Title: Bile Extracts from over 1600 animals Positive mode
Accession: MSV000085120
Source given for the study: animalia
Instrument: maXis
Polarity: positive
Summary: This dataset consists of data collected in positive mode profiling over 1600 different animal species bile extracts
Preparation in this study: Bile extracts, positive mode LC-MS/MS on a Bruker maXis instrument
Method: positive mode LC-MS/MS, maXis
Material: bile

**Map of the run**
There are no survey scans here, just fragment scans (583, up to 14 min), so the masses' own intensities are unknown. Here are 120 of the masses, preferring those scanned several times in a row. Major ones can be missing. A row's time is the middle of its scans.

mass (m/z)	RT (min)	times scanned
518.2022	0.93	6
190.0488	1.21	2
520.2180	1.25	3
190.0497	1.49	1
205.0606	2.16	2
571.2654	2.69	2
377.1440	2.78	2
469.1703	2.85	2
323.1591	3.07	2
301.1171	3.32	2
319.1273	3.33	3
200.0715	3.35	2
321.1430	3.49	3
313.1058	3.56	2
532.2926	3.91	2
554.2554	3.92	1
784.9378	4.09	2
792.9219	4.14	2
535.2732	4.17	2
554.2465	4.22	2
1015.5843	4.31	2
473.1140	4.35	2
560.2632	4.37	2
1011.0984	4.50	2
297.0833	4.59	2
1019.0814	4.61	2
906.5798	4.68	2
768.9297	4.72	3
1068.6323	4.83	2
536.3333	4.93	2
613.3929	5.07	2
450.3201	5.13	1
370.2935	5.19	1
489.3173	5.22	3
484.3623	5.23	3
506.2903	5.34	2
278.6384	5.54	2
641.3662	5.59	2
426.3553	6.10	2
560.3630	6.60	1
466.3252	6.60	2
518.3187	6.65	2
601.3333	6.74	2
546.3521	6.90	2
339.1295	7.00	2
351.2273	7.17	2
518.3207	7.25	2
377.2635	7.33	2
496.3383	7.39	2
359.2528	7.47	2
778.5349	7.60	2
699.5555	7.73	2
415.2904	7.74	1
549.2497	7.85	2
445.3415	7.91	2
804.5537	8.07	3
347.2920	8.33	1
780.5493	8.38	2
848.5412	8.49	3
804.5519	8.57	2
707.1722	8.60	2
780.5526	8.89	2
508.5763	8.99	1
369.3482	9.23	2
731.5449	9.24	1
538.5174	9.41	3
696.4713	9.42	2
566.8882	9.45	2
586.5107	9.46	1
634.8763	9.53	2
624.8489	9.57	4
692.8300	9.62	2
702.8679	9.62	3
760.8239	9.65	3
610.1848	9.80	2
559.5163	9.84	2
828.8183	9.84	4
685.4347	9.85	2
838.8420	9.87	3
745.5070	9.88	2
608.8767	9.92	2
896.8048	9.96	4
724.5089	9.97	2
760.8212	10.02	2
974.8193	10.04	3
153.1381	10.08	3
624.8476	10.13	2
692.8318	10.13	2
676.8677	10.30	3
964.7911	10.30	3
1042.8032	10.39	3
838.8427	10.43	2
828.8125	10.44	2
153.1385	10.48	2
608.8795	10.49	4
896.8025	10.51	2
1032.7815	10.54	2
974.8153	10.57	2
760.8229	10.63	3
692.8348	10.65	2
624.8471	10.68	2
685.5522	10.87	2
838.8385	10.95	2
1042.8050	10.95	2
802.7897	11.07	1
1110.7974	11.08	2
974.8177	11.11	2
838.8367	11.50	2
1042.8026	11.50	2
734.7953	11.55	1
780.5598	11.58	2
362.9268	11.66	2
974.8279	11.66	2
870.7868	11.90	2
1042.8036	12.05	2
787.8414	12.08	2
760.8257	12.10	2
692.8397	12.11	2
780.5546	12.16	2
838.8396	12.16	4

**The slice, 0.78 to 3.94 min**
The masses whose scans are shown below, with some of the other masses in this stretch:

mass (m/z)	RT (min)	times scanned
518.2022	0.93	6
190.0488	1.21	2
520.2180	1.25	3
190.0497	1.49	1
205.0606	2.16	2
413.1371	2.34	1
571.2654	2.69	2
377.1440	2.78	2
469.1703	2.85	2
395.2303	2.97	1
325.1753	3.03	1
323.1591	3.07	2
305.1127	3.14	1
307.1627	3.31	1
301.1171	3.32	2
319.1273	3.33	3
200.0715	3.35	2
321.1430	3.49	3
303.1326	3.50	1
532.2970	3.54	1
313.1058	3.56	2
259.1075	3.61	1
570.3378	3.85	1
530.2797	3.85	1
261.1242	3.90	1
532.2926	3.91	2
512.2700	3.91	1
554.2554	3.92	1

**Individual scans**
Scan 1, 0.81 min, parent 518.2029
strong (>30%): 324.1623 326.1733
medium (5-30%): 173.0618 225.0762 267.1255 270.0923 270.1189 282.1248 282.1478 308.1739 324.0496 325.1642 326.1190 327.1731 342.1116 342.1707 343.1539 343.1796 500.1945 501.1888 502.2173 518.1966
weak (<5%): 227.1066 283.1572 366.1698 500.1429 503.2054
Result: The ion is C26H32NO10+.

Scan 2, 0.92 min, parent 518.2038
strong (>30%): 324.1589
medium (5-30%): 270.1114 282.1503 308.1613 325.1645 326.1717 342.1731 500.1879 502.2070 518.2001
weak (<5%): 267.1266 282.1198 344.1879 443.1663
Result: Tentatively Naltrexone-3-glucuronide, O=C(O)C1OC(Oc2ccc3c4c2OC2C(=O)CCC5(O)C(C3)N(CC3CC3)CCC425)C(O)C(O)C1O or a related isomer (C26H31NO10, [M+H]+). (p = 0.51). Class: Phenanthrenes and derivatives.
Fragment ions: 518.2001: precursor | 500.1879: C26H30NO9+ (loss of H2O) | 443.1663: C24H27O8+ (loss of C2H5NO2) | 324.1589: C20H22NO3+ (loss of C6H10O7) | 282.1503: C18H20NO2+ | 282.1198: C10H20NO8+ | 270.1114: C16H16NO3+
Structure candidates for C26H31NO10 [M+H]+, most likely first: Naltrexone-3-glucuronide, O=C(O)C1OC(Oc2ccc3c4c2OC2C(=O)CCC5(O)C(C3)N(CC3CC3)CCC425)C(O)C(O)C1O 24% | O=C(O)C1OC(OC23CCC(=O)C4Oc5c(O)ccc6c5C42CCN(CC2CC2)C3C6)C(O)C(O)C1O (in silico) 7% | not listed 69%

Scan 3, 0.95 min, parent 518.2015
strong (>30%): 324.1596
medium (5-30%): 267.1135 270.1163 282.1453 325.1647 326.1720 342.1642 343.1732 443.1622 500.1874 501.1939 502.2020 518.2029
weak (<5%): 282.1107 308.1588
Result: Tentatively Naltrexone-3-glucuronide, O=C(O)C1OC(Oc2ccc3c4c2OC2C(=O)CCC5(O)C(C3)N(CC3CC3)CCC425)C(O)C(O)C1O or a related isomer (C26H31NO10, [M+H]+). (p = 0.51).
Fragment ions: 518.2029: precursor | 500.1874: C26H30NO9+ (loss of H2O) | 343.1732: C17H27O7+ (loss of C9H5NO3) | 324.1596: C20H22NO3+ (loss of C6H10O7) | 282.1107: C17H16NO3+ | 270.1163: C9H20NO8+
Structure candidates for C26H31NO10 [M+H]+, most likely first: Naltrexone-3-glucuronide, O=C(O)C1OC(Oc2ccc3c4c2OC2C(=O)CCC5(O)C(C3)N(CC3CC3)CCC425)C(O)C(O)C1O 24% | O=C(O)C1OC(OC23CCC(=O)C4Oc5c(O)ccc6c5C42CCN(CC2CC2)C3C6)C(O)C(O)C1O (in silico) 7% | not listed 69%

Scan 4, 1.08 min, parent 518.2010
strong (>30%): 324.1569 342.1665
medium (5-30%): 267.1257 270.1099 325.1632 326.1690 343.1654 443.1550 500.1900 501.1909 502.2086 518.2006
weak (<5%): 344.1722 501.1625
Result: Tentatively Naltrexone-3-glucuronide, O=C(O)C1OC(Oc2ccc3c4c2OC2C(=O)CCC5(O)C(C3)N(CC3CC3)CCC425)C(O)C(O)C1O or a related isomer (C26H31NO10, [M+H]+). (p = 0.51). Class: Phenanthrenes and derivatives.
Fragment ions: 518.2006: precursor | 500.1900: C26H30NO9+ (loss of H2O)
Structure candidates for C26H31NO10 [M+H]+, most likely first: Naltrexone-3-glucuronide, O=C(O)C1OC(Oc2ccc3c4c2OC2C(=O)CCC5(O)C(C3)N(CC3CC3)CCC425)C(O)C(O)C1O 24% | O=C(O)C1OC(OC23CCC(=O)C4Oc5c(O)ccc6c5C42CCN(CC2CC2)C3C6)C(O)C(O)C1O (in silico) 7% | not listed 69%

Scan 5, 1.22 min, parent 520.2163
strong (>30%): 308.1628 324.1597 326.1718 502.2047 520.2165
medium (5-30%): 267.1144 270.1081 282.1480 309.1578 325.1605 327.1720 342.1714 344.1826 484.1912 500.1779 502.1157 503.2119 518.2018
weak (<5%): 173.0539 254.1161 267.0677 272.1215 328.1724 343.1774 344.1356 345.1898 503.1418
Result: Likely formula C26H33NO10 ([M+H]+, ion C26H34NO10+). A better scan would help confirm this. (p = 0.81).
Fragment ions: 520.2165: precursor | 502.2047: C26H32NO9+ (loss of H2O) | 345.1898: C17H29O7+ (loss of C9H5NO3) | 344.1356: C15H22NO8+ (loss of C11H12O2) | 342.1714: C20H24NO4+ (loss of C6H10O6) | 327.1720: C24H23O+ | 324.1597: C20H22NO3+ (loss of C6H12O7) | 308.1628: C20H22NO2+ | 282.1480: C18H20NO2+ | 267.1144: C21H15+ | 254.1161: C16H16NO2+
Structure candidates for C26H33NO10 [M+H]+, most likely first: O=C(O)C1OC(Oc2ccc3c4c2OC2C(O)CCC5(O)C(C3)N(CC3CC3)CCC425)C(O)C(O)C1O 14% | not listed 86%

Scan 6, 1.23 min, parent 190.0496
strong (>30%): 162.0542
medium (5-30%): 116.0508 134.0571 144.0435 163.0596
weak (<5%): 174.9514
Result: Likely Kynurenic acid, O=C(O)c1cc(=O)c2ccccc2[nH]1 (C10H7NO3, [M+H]+). (p = 0.80). Class: Quinolines and derivatives.
Fragment ions: 162.0542: C9H8NO2+ (loss of CO) | 144.0435: C9H6NO+ (loss of CH2O2) | 116.0508: C8H6N+ (loss of C2H2O3)
Structure candidates for C10H7NO3 [M+H]+, most likely first: Kynurenic acid, O=C(O)c1cc(=O)c2ccccc2[nH]1 80% | 8-hydroxy-2-quinolinecarboxylic acid, O=C(O)c1ccc2cccc(O)c2n1 5% | not listed 15%

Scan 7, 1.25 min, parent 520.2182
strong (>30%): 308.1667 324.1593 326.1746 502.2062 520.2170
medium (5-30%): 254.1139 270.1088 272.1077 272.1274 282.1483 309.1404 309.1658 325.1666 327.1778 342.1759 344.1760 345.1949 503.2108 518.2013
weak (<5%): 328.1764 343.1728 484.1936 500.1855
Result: Likely formula C26H33NO10 ([M+H]+, ion C26H34NO10+). A better scan would help confirm this. (p = 0.81).
Fragment ions: 520.2170: precursor | 502.2062: C26H32NO9+ (loss of H2O) | 484.1936: C26H30NO8+ (loss of 2 H2O) | 343.1728: C17H27O7+ (loss of C9H7NO3) | 326.1746: C20H24NO3+ (loss of C6H10O7) | 324.1593: C20H22NO3+ (loss of C6H12O7) | 309.1658: C24H21+ | 308.1667: C20H22NO2+ | 282.1483: C18H20NO2+ | 272.1274: C16H18NO3+ | 272.1077: C19H14NO+
Structure candidates for C26H33NO10 [M+H]+, most likely first: O=C(O)C1OC(Oc2ccc3c4c2OC2C(O)CCC5(O)C(C3)N(CC3CC3)CCC425)C(O)C(O)C1O 14% | not listed 86%

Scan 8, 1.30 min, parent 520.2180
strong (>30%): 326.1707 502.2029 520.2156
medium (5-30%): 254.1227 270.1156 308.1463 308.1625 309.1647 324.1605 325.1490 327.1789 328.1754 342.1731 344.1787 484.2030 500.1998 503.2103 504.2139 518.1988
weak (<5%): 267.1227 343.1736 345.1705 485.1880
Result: Likely formula C26H33NO10 ([M+H]+, ion C26H34NO10+). (p = 0.83).
Fragment ions: 520.2156: precursor | 502.2029: C26H32NO9+ (loss of H2O) | 345.1705: C20H25O5+ (loss of C6H9NO5) | 327.1789: C17H27O6+ (loss of C9H7NO4) | 325.1490: C13H25O9+ (loss of C13H9NO) | 324.1605: C20H22NO3+ (loss of C6H12O7) | 308.1625: C20H22NO2+ | 270.1156: C9H20NO8+ | 267.1227: C14H19O5+ | 254.1227: C9H20NO7+
Structure candidates for C26H33NO10 [M+H]+, most likely first: O=C(O)C1OC(Oc2ccc3c4c2OC2C(O)CCC5(O)C(C3)N(CC3CC3)CCC425)C(O)C(O)C1O 17% | not listed 83%

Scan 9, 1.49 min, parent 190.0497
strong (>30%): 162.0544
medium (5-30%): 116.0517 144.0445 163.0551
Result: Likely formula C10H7NO3 ([M+H]+, ion C10H8NO3+). A better scan would help confirm this. (p = 0.88).
Fragment ions: 162.0544: C9H8NO2+ (loss of CO) | 144.0445: C9H6NO+ (loss of CH2O2)
Structure candidates for C10H7NO3 [M+H]+, most likely first: Kynurenic acid, O=C(O)c1cc(=O)c2ccccc2[nH]1 23% | 8-hydroxy-2-quinolinecarboxylic acid, O=C(O)c1ccc2cccc(O)c2n1 6% | not listed 71%

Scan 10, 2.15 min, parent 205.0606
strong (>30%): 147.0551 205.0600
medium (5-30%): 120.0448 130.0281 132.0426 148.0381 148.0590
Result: Likely formula C10H8N2O3 ([M+H]+, ion C10H9N2O3+). (p = 0.97). Class: Diazanaphthalenes.
Fragment ions: 205.0600: precursor | 148.0381: C8H6NO2+ (loss of C2H3NO) | 147.0551: C8H7N2O+ (loss of C2H2O2) | 120.0448: C7H6NO+ (loss of C3H3NO2)
Structure candidates for C10H8N2O3 [M+H]+, most likely first: O=C(O)Cn1cnc2ccccc2c1=O 49% | not listed 51%

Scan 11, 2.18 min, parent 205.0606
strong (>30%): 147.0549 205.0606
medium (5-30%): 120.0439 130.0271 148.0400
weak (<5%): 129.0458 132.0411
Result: C10H8N2O3, [M+H]+, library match (level 2). SMILES O=C(O)Cn1cnc2ccccc2c1=O. Compound class: Organoheterocyclic compounds / Diazanaphthalenes.
Fragment ions: 205.0606: precursor | 148.0400: C8H6NO2+ (loss of C2H3NO) | 147.0549: C8H7N2O+ from *n1cnc2ccccc2c1=O | 129.0458: C8H5N2+ (loss of C2H4O3) | 120.0439: C7H6NO+ (loss of C3H3NO2)

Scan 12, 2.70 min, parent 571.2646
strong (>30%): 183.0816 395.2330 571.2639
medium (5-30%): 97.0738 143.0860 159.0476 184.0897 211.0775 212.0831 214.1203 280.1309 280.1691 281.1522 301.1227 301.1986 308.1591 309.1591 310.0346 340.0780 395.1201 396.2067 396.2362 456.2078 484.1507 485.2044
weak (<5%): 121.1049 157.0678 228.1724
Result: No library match. No confident formula. Mass differences fit C6H8O6 to 395.2330. By mass alone: 143.0860 C11H11+.

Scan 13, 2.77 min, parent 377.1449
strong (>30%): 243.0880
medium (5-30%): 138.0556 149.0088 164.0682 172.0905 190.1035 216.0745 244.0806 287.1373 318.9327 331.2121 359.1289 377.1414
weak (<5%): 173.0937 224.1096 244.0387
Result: [M+H]+ of C17H20N4O6: Riboflavin, Cc1cc2nc3c(=O)[nH]c(=O)nc-3n(CC(O)C(O)C(O)CO)c2cc1C, or an isomer much like it. (p = 0.97). Class: Pteridines and derivatives.
Fragment ions: 377.1414: precursor | 244.0806: C10H14NO6+ (loss of C7H7N3) | 138.0556: C7H8NO2+
Structure candidates for C17H20N4O6 [M+H]+, most likely first: Riboflavin, Cc1cc2nc3c(=O)[nH]c(=O)nc-3n(CC(O)C(O)C(O)CO)c2cc1C 48% | Cc1cc2nc(-c3nnco3)c(=O)n(CC(O)C(O)C(O)CO)c2cc1C 13% | Cc1cc2nc3[nH]c(=O)n(CC(O)C(O)C(O)CO)c(=O)c3nc2cc1C 8% | Cc1cccc2c1nc1c(=O)n(C)c(=O)nc-1n2CC(O)C(O)C(O)CO 6% | Cc1cc2nc3c(=O)[nH]c(=O)[nH]c3nc2cc1CCC(O)C(O)C(O)CO 6% | not listed 19%

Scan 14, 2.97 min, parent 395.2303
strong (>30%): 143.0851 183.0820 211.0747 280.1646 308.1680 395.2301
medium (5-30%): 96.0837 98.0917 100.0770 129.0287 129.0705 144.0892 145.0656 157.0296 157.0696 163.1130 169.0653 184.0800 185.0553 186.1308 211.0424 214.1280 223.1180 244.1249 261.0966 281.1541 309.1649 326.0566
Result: Ion formula probably C24H31N2O3+.

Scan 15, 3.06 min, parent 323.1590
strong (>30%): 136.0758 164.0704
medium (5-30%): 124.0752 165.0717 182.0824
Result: Ion formula probably C16H23N2O5+. (p = 0.51).
Fragment ions: 182.0824: C9H12NO3+ (loss of C7H11NO2) | 164.0704: C9H10NO2+ (loss of C7H13NO3) | 136.0758: C8H10NO+ (loss of C8H13NO4) | 124.0752: C7H10NO+ (loss of C9H13NO4)

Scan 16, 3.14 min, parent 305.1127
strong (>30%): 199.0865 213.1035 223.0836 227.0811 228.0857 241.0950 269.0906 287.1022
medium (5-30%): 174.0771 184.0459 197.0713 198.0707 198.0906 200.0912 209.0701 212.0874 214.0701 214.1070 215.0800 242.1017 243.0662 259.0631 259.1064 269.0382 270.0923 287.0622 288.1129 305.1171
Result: Likely formula C15H16N2O5 ([M+H]+, ion C15H17N2O5+). (p = 0.79).
Fragment ions: 287.1022: C15H15N2O4+ (loss of H2O) | 269.0906: C15H13N2O3+ (loss of 2 H2O) | 259.1064: C14H15N2O3+ (loss of CH2O2) | 243.0662: C14H11O4+ (loss of CH6N2O) | 241.0950: C14H13N2O2+ (loss of CH2O2 + H2O) | 227.0811: C13H11N2O2+ (loss of C2H6O3) | 215.0800: C12H11N2O2+ (loss of C3H6O3) | 214.0701: C9H12NO5+ (loss of C6H5N) | 213.1035: C13H13N2O+ (loss of C2H4O4) | 209.0701: C13H9N2O+ | 199.0865: C12H11N2O+ (loss of C3H6O4) | 198.0906: C13H12NO+ (loss of C2H5NO4) | 197.0713: C12H9N2O+ (loss of C3H8O4) | 174.0771: C7H12NO4+ (loss of C8H5NO)

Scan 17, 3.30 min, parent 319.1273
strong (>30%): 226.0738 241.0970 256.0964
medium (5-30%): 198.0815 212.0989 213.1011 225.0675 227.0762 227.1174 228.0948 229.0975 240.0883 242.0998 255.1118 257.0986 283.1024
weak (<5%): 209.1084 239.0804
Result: Likely formula C16H18N2O5 ([M+H]+, ion C16H19N2O5+). (p = 0.93).
Fragment ions: 256.0964: C15H14NO3+ (loss of CH5NO2) | 255.1118: C15H15N2O2+ (loss of CH2O2 + H2O) | 241.0970: C14H13N2O2+ (loss of C2H6O3) | 239.0804: C14H11N2O2+ | 229.0975: C13H13N2O2+ (loss of C3H6O3) | 227.1174: C14H15N2O+ (loss of C2H4O4) | 225.0675: C13H9N2O2+ | 213.1011: C13H13N2O+ (loss of C3H6O4) | 209.1084: C14H13N2+ (loss of C2H6O5)
Structure candidates for C16H18N2O5 [M+H]+, most likely first: C=CC1=C(C)C(O)(C=C2NC(=O)C(CCC(=O)O)=C2C)NC1=O 10% | C=CC1=C(C)C(=O)NC1(O)C=C1NC(=O)C(CCC(=O)O)=C1C 8% | C=CC1=C(C)C(=O)NC1=CC1(O)NC(=O)C(CCC(=O)O)=C1C 5% | not listed 77%

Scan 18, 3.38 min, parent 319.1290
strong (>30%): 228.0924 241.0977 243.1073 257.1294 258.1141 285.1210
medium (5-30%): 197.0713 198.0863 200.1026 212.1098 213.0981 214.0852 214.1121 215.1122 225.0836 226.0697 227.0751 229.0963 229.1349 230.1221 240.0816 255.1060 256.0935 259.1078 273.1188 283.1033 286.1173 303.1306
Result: Ion formula probably C16H19N2O5+. Another ion of the same compound would help confirm this.

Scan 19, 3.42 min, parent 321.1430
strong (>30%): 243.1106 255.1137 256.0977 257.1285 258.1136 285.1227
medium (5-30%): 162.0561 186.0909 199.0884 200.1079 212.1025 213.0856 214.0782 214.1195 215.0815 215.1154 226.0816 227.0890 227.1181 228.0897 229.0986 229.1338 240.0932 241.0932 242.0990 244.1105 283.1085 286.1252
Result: Ion formula probably C16H21N2O5+. Another ion of the same compound would help confirm this. (p = 0.90).
Fragment ions: 285.1227: C16H17N2O3+ (loss of 2 H2O) | 258.1136: C15H16NO3+ (loss of CH5NO2) | 257.1285: C15H17N2O2+ (loss of CH2O2 + H2O) | 256.0977: C15H14NO3+ | 255.1137: C15H15N2O2+ | 243.1106: C14H15N2O2+ (loss of C2H6O3) | 229.1338: C14H17N2O+ (loss of C2H4O4) | 229.0986: C13H13N2O2+ (loss of C3H8O3) | 227.1181: C14H15N2O+ (loss of C2H6O4) | 227.0890: C11H15O5+ (loss of C5H6N2) | 215.0815: C12H11N2O2+ (loss of C4H10O3) | 213.0856: C9H13N2O4+ (loss of C7H8O) | 200.1079: C13H14NO+ (loss of C3H7NO4) | 186.0909: C12H12NO+ (loss of C4H9NO4) | 162.0561: C9H8NO2+ (loss of C7H13NO3)

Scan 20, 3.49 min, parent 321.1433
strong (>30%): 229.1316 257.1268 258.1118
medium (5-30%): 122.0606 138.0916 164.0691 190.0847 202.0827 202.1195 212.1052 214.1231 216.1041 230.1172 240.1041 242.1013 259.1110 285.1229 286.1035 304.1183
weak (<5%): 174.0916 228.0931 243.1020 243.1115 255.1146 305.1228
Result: Likely formula C16H20N2O5 ([M+H]+, ion C16H21N2O5+). (p = 0.78).
Fragment ions: 304.1183: C16H18NO5+ (loss of NH3) | 285.1229: C16H17N2O3+ (loss of 2 H2O) | 258.1118: C15H16NO3+ (loss of CH5NO2) | 257.1268: C15H17N2O2+ (loss of CH2O2 + H2O) | 255.1146: C15H15N2O2+ | 243.1115: C14H15N2O2+ (loss of C2H6O3) | 243.1020: C15H15O3+ (loss of CH6N2O2) | 242.1013: C11H16NO5+ (loss of C5H5N) | 230.1172: C14H16NO2+ (loss of C2H5NO3) | 229.1316: C14H17N2O+ (loss of C2H4O4) | 214.1231: C14H16NO+ (loss of C2H5NO4) | 212.1052: C14H14NO+ (loss of C2H7NO4) | 190.0847: C11H12NO2+ (loss of C5H9NO3) | 174.0916: C11H12NO+ (loss of C5H9NO4) | 164.0691: C9H10NO2+ (loss of C7H11NO3) | 138.0916: C8H12NO+ (loss of C8H9NO4) | 122.0606: C7H8NO+ (loss of C9H13NO4)

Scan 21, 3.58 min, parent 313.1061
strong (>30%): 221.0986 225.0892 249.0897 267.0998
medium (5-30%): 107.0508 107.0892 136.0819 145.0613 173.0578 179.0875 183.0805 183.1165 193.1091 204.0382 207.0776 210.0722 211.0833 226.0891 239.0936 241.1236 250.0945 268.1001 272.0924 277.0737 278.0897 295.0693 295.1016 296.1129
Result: Likely formula C18H16O5 ([M+H]+, ion C18H17O5+). A better scan would help confirm this. (p = 0.86).
Fragment ions: 267.0998: C17H15O3+ (loss of CH2O2) | 249.0897: C17H13O2+ (loss of CH2O2 + H2O) | 241.1236: C16H17O2+ (loss of C2O3) | 225.0892: C15H13O2+ (loss of C3H4O3) | 183.1165: C14H15+ (loss of C4H2O5) | 183.0805: C13H11O+ (loss of C5H6O4) | 173.0578: C11H9O2+ (loss of C7H8O3)

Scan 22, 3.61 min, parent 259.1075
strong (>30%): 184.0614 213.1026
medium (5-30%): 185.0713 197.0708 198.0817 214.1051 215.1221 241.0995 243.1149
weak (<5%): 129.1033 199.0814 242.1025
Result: Likely formula C14H14N2O3 ([M+H]+, ion C14H15N2O3+). (p = 0.92).
Fragment ions: 213.1026: C13H13N2O+ (loss of CH2O2) | 197.0708: C12H9N2O+ (loss of C2H6O2) | 185.0713: C11H9N2O+ (loss of C3H6O2)

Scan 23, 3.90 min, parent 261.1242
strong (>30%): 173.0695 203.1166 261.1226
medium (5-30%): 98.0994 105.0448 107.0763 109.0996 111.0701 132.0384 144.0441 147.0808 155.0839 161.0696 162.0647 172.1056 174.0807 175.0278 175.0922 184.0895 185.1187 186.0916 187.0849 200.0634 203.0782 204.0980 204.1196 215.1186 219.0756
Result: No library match. Ranked ion formulas (unconfirmed): C14H17N2O3+ 0.60. Assuming C14H17N2O3+: assigned product ions: 219.0756 C11H11N2O3+, 215.1186 C13H15N2O+, 203.1166 C12H15N2O+, 187.0849 C11H11N2O+, 186.0916 C12H12NO+, 173.0695 C10H9N2O+, 161.0696 C9H9N2O+, 155.0839 C12H11+, 147.0808 C10H11O+, 144.0441 C9H6NO+, 109.0996 C8H13+, 105.0448 C6H5N2+. Mass differences fit CH2O2 to 215.1186.

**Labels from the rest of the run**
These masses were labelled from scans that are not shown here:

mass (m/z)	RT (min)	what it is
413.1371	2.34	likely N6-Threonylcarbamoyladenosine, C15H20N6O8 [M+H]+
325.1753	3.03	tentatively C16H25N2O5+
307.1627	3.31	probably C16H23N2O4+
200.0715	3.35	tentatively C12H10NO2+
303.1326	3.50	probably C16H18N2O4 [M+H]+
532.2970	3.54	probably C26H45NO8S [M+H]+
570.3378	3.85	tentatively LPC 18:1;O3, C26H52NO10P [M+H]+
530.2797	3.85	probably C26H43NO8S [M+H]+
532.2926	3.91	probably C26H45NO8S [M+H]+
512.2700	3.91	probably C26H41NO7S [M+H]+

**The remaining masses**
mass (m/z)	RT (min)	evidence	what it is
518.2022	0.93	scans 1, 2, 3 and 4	tentatively Naltrexone-3-glucuronide or an isomer, C26H31NO10 [M+H]+
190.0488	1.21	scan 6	likely Kynurenic acid, C10H7NO3 [M+H]+
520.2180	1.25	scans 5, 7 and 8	probably C26H33NO10 [M+H]+
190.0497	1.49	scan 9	probably C10H7NO3 [M+H]+
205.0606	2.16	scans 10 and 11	putatively O=C(O)Cn1cnc2ccccc2c1=O, C10H8N2O3 [M+H]+
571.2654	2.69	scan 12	unassigned
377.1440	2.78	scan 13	Riboflavin or an isomer, C17H20N4O6 [M+H]+
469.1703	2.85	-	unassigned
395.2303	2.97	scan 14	tentatively C24H31N2O3+
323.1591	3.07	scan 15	tentatively C16H23N2O5+
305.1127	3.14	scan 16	probably C15H16N2O5 [M+H]+
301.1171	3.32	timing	probably [M+H-H2O]+ of the molecule that gives 319.1273 (C16H18N2O5)
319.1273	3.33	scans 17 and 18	probably C16H18N2O5 [M+H]+
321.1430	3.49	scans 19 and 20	probably C16H20N2O5 [M+H]+
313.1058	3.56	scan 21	probably C18H16O5 [M+H]+
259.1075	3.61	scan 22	probably C14H14N2O3 [M+H]+
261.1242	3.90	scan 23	unassigned
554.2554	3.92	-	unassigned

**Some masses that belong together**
- At 3.33 min, 2 masses probably come from one molecule, C16H18N2O5: 319.1273 [M+H]+ and 301.1171 [M+H-H2O]+.